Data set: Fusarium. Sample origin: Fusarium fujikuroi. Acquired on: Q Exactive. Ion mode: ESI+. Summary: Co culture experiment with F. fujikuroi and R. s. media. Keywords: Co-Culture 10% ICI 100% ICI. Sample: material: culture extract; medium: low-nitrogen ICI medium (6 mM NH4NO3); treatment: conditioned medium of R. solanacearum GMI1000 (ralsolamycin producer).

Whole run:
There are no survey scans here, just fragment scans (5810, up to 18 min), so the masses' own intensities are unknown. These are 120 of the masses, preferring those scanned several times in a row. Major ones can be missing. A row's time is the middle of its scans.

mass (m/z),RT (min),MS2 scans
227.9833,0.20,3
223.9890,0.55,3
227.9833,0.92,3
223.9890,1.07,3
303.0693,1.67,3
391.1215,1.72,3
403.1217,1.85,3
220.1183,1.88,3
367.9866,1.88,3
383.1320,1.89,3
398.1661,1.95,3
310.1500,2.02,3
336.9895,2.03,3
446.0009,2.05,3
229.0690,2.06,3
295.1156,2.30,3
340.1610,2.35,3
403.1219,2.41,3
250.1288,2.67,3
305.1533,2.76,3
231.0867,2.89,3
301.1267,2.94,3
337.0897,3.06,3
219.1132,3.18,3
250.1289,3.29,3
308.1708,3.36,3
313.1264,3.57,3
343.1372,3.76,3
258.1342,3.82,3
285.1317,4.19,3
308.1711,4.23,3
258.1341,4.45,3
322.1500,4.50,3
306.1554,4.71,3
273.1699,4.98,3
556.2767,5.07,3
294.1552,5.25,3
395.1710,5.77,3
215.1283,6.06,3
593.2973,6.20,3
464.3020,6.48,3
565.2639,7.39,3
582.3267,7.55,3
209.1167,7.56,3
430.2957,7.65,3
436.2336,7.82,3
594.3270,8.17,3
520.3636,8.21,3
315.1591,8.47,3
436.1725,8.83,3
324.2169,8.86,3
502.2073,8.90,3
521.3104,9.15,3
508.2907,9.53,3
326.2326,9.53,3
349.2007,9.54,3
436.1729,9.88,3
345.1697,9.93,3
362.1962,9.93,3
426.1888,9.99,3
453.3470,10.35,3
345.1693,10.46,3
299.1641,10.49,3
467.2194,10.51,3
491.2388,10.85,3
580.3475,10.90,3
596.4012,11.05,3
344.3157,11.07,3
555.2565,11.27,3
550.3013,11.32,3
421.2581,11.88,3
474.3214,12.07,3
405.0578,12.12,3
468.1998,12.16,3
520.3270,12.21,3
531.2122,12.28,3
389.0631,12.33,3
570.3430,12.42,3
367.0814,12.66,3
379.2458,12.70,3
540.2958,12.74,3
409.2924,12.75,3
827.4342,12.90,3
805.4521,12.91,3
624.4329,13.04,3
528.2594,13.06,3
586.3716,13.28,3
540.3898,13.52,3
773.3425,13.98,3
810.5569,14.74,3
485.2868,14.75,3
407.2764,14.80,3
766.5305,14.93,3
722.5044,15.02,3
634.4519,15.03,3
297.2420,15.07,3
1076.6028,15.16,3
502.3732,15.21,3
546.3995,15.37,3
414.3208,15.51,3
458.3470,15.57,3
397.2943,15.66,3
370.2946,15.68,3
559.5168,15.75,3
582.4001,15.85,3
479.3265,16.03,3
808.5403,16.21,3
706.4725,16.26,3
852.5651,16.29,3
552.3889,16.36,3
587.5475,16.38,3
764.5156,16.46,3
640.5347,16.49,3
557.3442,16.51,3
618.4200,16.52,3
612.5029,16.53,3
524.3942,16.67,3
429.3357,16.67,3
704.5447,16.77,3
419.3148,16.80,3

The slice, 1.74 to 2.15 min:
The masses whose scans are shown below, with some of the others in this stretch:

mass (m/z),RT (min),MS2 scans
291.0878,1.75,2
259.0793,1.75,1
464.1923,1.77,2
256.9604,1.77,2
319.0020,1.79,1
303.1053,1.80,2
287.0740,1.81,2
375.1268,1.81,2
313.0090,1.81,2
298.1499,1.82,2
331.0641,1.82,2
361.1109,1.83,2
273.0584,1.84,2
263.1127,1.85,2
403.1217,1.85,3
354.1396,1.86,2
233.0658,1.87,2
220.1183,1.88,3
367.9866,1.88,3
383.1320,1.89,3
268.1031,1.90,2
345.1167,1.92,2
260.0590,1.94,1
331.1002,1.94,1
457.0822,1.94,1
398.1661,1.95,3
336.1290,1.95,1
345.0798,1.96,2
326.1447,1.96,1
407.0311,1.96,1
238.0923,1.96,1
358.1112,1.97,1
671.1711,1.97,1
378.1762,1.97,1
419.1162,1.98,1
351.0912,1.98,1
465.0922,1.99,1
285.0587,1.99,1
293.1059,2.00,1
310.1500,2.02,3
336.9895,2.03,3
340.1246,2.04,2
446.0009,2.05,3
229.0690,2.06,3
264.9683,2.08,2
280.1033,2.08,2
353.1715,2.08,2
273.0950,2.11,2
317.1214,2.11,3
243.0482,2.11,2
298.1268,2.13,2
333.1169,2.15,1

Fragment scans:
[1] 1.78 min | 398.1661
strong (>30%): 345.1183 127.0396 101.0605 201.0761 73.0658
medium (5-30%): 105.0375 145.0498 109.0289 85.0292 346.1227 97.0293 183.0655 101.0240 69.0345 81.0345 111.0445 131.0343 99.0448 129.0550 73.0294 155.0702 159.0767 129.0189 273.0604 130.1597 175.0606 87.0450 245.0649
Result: By mass alone: 159.0767 C6H11N2O3+, 130.1597 C8H20N+, 129.0550 C6H9O3+, 127.0396 C6H7O3+, 111.0445 C6H7O2+, 109.0289 C6H5O2+, 101.0605 C5H9O2+, 101.0240 C4H5O3+, 99.0448 C5H7O2+, 97.0293 C5H5O2+, 87.0450 C4H7O2+, 85.0292 C4H5O2+, 81.0345 C5H5O+, 73.0658 C4H9O+, 73.0294 C3H5O2+, 69.0345 C4H5O+. No formula scored well. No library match.

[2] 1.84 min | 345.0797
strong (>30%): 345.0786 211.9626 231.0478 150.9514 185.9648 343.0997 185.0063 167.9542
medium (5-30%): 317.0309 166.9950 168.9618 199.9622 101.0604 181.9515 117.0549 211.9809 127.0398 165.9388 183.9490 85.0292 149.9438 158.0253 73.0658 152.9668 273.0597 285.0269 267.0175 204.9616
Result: Likely calcium adduct ion: CaC12H21N2O5S+.

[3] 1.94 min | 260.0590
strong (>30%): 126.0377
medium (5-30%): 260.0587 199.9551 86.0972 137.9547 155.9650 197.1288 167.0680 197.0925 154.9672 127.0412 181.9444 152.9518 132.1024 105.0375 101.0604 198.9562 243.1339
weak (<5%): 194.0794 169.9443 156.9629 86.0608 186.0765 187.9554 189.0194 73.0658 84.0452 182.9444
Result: By mass alone: 101.0604 C5H9O2+, 86.0972 C5H12N+. Possible markers: 86.0972 (leucine or isoleucine immonium). Tentative formulas, best first: C10H14NO5S+ 0.20. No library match.

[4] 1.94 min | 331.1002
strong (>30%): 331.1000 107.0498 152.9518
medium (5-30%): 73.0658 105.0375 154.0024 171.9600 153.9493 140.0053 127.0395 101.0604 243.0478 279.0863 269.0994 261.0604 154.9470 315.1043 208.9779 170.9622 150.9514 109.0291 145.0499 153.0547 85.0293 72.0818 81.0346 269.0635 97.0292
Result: By mass alone: 127.0395 C6H7O3+, 109.0291 C6H5O2+, 107.0498 C7H7O+, 101.0604 C5H9O2+, 97.0292 C5H5O2+, 85.0293 C4H5O2+, 81.0346 C5H5O+, 73.0658 C4H9O+, 72.0818 C4H10N+. No formula scored well. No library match.

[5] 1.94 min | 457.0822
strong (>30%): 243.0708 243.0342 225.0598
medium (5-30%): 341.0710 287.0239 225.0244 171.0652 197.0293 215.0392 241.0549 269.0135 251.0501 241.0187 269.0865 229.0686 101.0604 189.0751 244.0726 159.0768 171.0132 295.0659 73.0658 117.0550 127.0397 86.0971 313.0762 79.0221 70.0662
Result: By mass alone: 159.0768 C6H11N2O3+, 127.0397 C6H7O3+, 117.0550 C5H9O3+, 101.0604 C5H9O2+, 86.0971 C5H12N+, 73.0658 C4H9O+, 70.0662 C4H8N+. No formula scored well. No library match.

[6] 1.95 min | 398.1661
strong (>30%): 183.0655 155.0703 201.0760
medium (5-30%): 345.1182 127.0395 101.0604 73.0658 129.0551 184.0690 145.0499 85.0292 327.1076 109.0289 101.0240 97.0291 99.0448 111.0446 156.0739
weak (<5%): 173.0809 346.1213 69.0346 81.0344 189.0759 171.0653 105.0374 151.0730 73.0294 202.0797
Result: By mass alone: 129.0551 C6H9O3+, 127.0395 C6H7O3+, 111.0446 C6H7O2+, 109.0289 C6H5O2+, 101.0604 C5H9O2+, 101.0240 C4H5O3+, 99.0448 C5H7O2+, 97.0291 C5H5O2+, 85.0292 C4H5O2+, 73.0658 C4H9O+. No formula scored well. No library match.

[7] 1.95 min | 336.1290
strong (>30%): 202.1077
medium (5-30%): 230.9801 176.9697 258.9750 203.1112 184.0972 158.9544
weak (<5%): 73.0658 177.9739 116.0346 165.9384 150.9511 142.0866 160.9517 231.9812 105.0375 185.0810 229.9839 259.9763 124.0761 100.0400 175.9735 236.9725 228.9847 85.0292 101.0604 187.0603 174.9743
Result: Tentative composition C13H22NO9+.
Peak assignments: 73.0658 C4H9O+; 184.0972 C9H14NO3+; 202.1077 C9H16NO4+

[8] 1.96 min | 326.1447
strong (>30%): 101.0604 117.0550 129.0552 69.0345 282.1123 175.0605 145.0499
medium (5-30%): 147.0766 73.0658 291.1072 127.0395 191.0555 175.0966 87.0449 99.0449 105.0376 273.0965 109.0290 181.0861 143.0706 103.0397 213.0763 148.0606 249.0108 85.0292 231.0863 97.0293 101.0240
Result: Likely formula C12H20O9 ([M+NH4]+, ion C12H24NO9+).
Peak assignments: 69.0345 C4H5O+; 73.0658 C4H9O+; 85.0292 C4H5O2+; 87.0449 C4H7O2+; 97.0293 C5H5O2+; 99.0449 C5H7O2+; 101.0240 C4H5O3+; 101.0604 C5H9O2+; 103.0397 C4H7O3+; 109.0290 C6H5O2+; 117.0550 C5H9O3+; 127.0395 C6H7O3+; 129.0552 C6H9O3+; 143.0706 C7H11O3+; 145.0499 C6H9O4+; 175.0605 C7H11O5+; 175.0966 C8H15O4+; 181.0861 C10H13O3+; 191.0555 C7H11O6+; 213.0763 C10H13O5+; 231.0863 C10H15O6+; 273.0965 C12H17O7+ loss of 2 H2O + NH3; 291.1072 C12H19O8+ loss of H2O + NH3

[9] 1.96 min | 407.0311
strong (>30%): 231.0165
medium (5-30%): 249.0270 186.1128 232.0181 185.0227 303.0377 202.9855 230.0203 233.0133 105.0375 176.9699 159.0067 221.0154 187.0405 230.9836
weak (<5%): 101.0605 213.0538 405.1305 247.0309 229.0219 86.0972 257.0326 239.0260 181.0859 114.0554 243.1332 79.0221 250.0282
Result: Tentative formulas, best first: C14H16ClN2O8S+ 0.18. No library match.

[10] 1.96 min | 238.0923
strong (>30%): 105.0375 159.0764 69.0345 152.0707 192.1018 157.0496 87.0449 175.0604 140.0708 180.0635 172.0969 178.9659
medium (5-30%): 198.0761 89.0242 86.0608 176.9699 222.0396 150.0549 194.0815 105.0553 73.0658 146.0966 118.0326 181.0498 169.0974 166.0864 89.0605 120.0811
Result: By mass alone: 159.0764 C6H11N2O3+, 105.0553 C4H9O3+, 89.0605 C4H9O2+, 89.0242 C3H5O3+, 87.0449 C4H7O2+, 86.0608 C4H8NO+, 73.0658 C4H9O+, 69.0345 C4H5O+. Possible markers: 89.0605 (polyethylene glycol unit). No formula scored well. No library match.

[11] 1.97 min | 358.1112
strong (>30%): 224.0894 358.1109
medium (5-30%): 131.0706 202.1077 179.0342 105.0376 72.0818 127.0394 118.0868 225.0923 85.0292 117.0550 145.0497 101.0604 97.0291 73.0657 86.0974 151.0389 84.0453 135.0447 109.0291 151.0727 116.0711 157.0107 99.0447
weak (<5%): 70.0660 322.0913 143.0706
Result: Tentative composition C15H20NO9+. This scan alone may not settle the call.
Peak assignments: 70.0660 C4H8N+; 72.0818 C4H10N+; 73.0657 C4H9O+; 84.0453 C4H6NO+; 85.0292 C4H5O2+; 86.0974 C5H12N+; 97.0291 C5H5O2+; 99.0447 C5H7O2+; 101.0604 C5H9O2+; 109.0291 C6H5O2+; 116.0711 C5H10NO2+; 117.0550 C5H9O3+; 118.0868 C5H12NO2+; 127.0394 C6H7O3+; 131.0706 C6H11O3+; 135.0447 C8H7O2+; 143.0706 C7H11O3+; 145.0497 C6H9O4+; 151.0389 C8H7O3+; 179.0342 C9H7O4+; 202.1077 C9H16NO4+; 358.1109 C15H20NO9+ precursor

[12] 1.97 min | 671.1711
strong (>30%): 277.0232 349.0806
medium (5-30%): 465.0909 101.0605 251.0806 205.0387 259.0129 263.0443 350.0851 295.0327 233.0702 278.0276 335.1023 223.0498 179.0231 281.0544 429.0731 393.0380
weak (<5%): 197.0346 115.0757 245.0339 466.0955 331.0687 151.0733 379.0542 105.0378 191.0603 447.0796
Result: By mass alone: 101.0605 C5H9O2+. No formula scored well. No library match.

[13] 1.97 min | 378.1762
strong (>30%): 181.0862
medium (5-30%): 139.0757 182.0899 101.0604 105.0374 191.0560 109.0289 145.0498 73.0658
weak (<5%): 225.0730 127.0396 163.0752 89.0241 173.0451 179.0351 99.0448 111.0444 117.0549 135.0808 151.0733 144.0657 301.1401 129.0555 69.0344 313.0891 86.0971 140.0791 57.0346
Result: Likely formula C16H24O9 ([M+NH4]+, ion C16H28NO9+).
Peak assignments: 73.0658 C4H9O+; 101.0604 C5H9O2+; 109.0289 C6H5O2+; 127.0396 C6H7O3+; 139.0757 C8H11O2+; 145.0498 C6H9O4+; 163.0752 C10H11O2+; 181.0862 C10H13O3+; 191.0560 C7H11O6+

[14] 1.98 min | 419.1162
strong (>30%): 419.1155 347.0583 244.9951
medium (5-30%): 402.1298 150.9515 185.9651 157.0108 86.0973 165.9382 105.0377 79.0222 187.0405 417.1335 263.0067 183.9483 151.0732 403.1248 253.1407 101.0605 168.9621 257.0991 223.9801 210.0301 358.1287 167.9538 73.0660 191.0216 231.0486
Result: By mass alone: 101.0605 C5H9O2+, 86.0973 C5H12N+. Possible markers: 86.0973 (leucine or isoleucine immonium). No formula scored well. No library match.

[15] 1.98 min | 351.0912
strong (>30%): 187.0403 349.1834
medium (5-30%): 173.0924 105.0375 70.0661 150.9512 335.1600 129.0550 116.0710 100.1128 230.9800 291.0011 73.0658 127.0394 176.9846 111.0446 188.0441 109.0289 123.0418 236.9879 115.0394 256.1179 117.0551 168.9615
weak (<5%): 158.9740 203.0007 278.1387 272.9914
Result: By mass alone: 173.0924 C7H13N2O3+, 129.0550 C6H9O3+, 127.0394 C6H7O3+, 117.0551 C5H9O3+, 116.0710 C5H10NO2+, 115.0394 C5H7O3+, 111.0446 C6H7O2+, 109.0289 C6H5O2+, 100.1128 C6H14N+, 73.0658 C4H9O+, 70.0661 C4H8N+. No formula scored well. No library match.

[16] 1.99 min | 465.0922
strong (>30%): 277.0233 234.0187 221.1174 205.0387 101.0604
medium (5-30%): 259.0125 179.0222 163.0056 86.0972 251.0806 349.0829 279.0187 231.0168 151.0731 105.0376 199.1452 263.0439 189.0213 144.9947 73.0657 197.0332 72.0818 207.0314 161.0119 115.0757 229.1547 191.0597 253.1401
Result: By mass alone: 101.0604 C5H9O2+, 86.0972 C5H12N+, 73.0657 C4H9O+, 72.0818 C4H10N+. Possible markers: 86.0972 (leucine or isoleucine immonium). No formula scored well. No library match.

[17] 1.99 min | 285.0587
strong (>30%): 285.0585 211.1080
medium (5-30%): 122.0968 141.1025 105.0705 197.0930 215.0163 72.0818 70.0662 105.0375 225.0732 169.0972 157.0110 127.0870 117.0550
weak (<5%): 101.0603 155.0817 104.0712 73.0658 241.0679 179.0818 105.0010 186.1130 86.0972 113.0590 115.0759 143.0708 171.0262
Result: By mass alone: 143.0708 C7H11O3+, 117.0550 C5H9O3+, 115.0759 C6H11O2+, 105.0705 C8H9+, 104.0712 C4H10NO2+, 101.0603 C5H9O2+, 73.0658 C4H9O+, 72.0818 C4H10N+, 70.0662 C4H8N+. Possible markers: 70.0662 (proline immonium). No formula scored well. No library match.

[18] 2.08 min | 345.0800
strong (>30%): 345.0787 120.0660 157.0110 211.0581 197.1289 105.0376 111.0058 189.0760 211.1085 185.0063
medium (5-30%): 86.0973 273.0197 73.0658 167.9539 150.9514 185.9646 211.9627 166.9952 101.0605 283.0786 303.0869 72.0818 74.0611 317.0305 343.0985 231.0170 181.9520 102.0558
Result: By mass alone: 120.0660 C4H10NO3+, 102.0558 C4H8NO2+, 101.0605 C5H9O2+, 86.0973 C5H12N+, 74.0611 C3H8NO+, 73.0658 C4H9O+, 72.0818 C4H10N+. Possible markers: 86.0973 (leucine or isoleucine immonium). No formula scored well. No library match.

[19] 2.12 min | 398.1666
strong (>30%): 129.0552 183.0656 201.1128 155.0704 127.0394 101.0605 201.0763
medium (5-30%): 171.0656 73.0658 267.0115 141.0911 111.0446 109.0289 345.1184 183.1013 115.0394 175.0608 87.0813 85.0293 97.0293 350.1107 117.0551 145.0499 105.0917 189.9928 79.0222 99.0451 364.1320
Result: Tentative composition C15H28NO11+. This scan alone may not settle the call.
Peak assignments: 73.0658 C4H9O+; 85.0293 C4H5O2+; 87.0813 C5H11O+; 97.0293 C5H5O2+; 99.0451 C5H7O2+; 101.0605 C5H9O2+; 105.0917 C5H13O2+; 109.0289 C6H5O2+; 111.0446 C6H7O2+; 115.0394 C5H7O3+; 117.0551 C5H9O3+; 127.0394 C6H7O3+; 129.0552 C6H9O3+; 141.0911 C8H13O2+; 145.0499 C6H9O4+; 155.0704 C8H11O3+; 171.0656 C8H11O4+; 175.0608 C7H11O5+; 183.0656 C9H11O4+; 183.1013 C10H15O3+; 201.0763 C9H13O5+; 201.1128 C10H17O4+; 345.1184 C15H21O9+ loss of 2 H2O + NH3; 350.1107 C13H20NO10+

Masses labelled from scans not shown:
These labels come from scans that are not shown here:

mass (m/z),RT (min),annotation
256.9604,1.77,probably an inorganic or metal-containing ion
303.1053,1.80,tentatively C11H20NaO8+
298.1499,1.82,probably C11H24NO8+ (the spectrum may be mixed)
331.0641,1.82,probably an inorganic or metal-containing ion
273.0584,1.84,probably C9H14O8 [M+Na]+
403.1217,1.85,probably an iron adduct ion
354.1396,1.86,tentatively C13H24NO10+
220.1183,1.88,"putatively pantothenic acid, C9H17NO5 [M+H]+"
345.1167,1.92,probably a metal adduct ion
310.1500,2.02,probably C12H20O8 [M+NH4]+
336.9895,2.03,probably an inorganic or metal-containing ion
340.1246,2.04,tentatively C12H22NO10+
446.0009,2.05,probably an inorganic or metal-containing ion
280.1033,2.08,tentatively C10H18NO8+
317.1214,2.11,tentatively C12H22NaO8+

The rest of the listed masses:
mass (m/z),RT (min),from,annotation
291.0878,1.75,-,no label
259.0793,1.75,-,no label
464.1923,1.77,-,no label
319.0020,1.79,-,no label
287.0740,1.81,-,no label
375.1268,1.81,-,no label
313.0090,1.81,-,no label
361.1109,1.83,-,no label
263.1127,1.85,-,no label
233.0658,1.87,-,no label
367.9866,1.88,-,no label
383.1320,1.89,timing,probably [M+Na]+ of the molecule that gives 378.1762 (C16H24O9)
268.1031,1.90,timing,probably [M+NH4]+ of the molecule that gives 273.0584 (C9H14O8)
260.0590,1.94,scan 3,no label
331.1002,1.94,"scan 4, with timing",probably [M+Na]+ of the molecule that gives 326.1447 (C12H20O9)
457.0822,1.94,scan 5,no label
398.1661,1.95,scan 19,tentatively C15H28NO11+
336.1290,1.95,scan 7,tentatively C13H22NO9+
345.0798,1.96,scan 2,probably a calcium adduct ion
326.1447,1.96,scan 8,probably C12H20O9 [M+NH4]+
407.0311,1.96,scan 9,no label
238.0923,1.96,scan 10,no label
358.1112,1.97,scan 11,tentatively C15H20NO9+
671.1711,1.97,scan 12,no label
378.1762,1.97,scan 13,probably C16H24O9 [M+NH4]+
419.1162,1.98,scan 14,no label
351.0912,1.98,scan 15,no label
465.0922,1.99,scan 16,no label
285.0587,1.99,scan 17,no label
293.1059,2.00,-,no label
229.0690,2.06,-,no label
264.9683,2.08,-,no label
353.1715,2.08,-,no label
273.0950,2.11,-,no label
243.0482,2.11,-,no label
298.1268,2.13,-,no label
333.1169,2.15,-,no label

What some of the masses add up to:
- At 1.84 min, 2 masses probably come from one molecule, C9H14O8: 273.0584 [M+Na]+ and 268.1031 [M+NH4]+.
- At 1.96 min, 2 masses probably come from one molecule, C12H20O9: 326.1447 [M+NH4]+ and 331.1002 [M+Na]+.
- At 1.97 min, 2 masses probably come from one molecule, C16H24O9: 378.1762 [M+NH4]+ and 383.1320 [M+Na]+.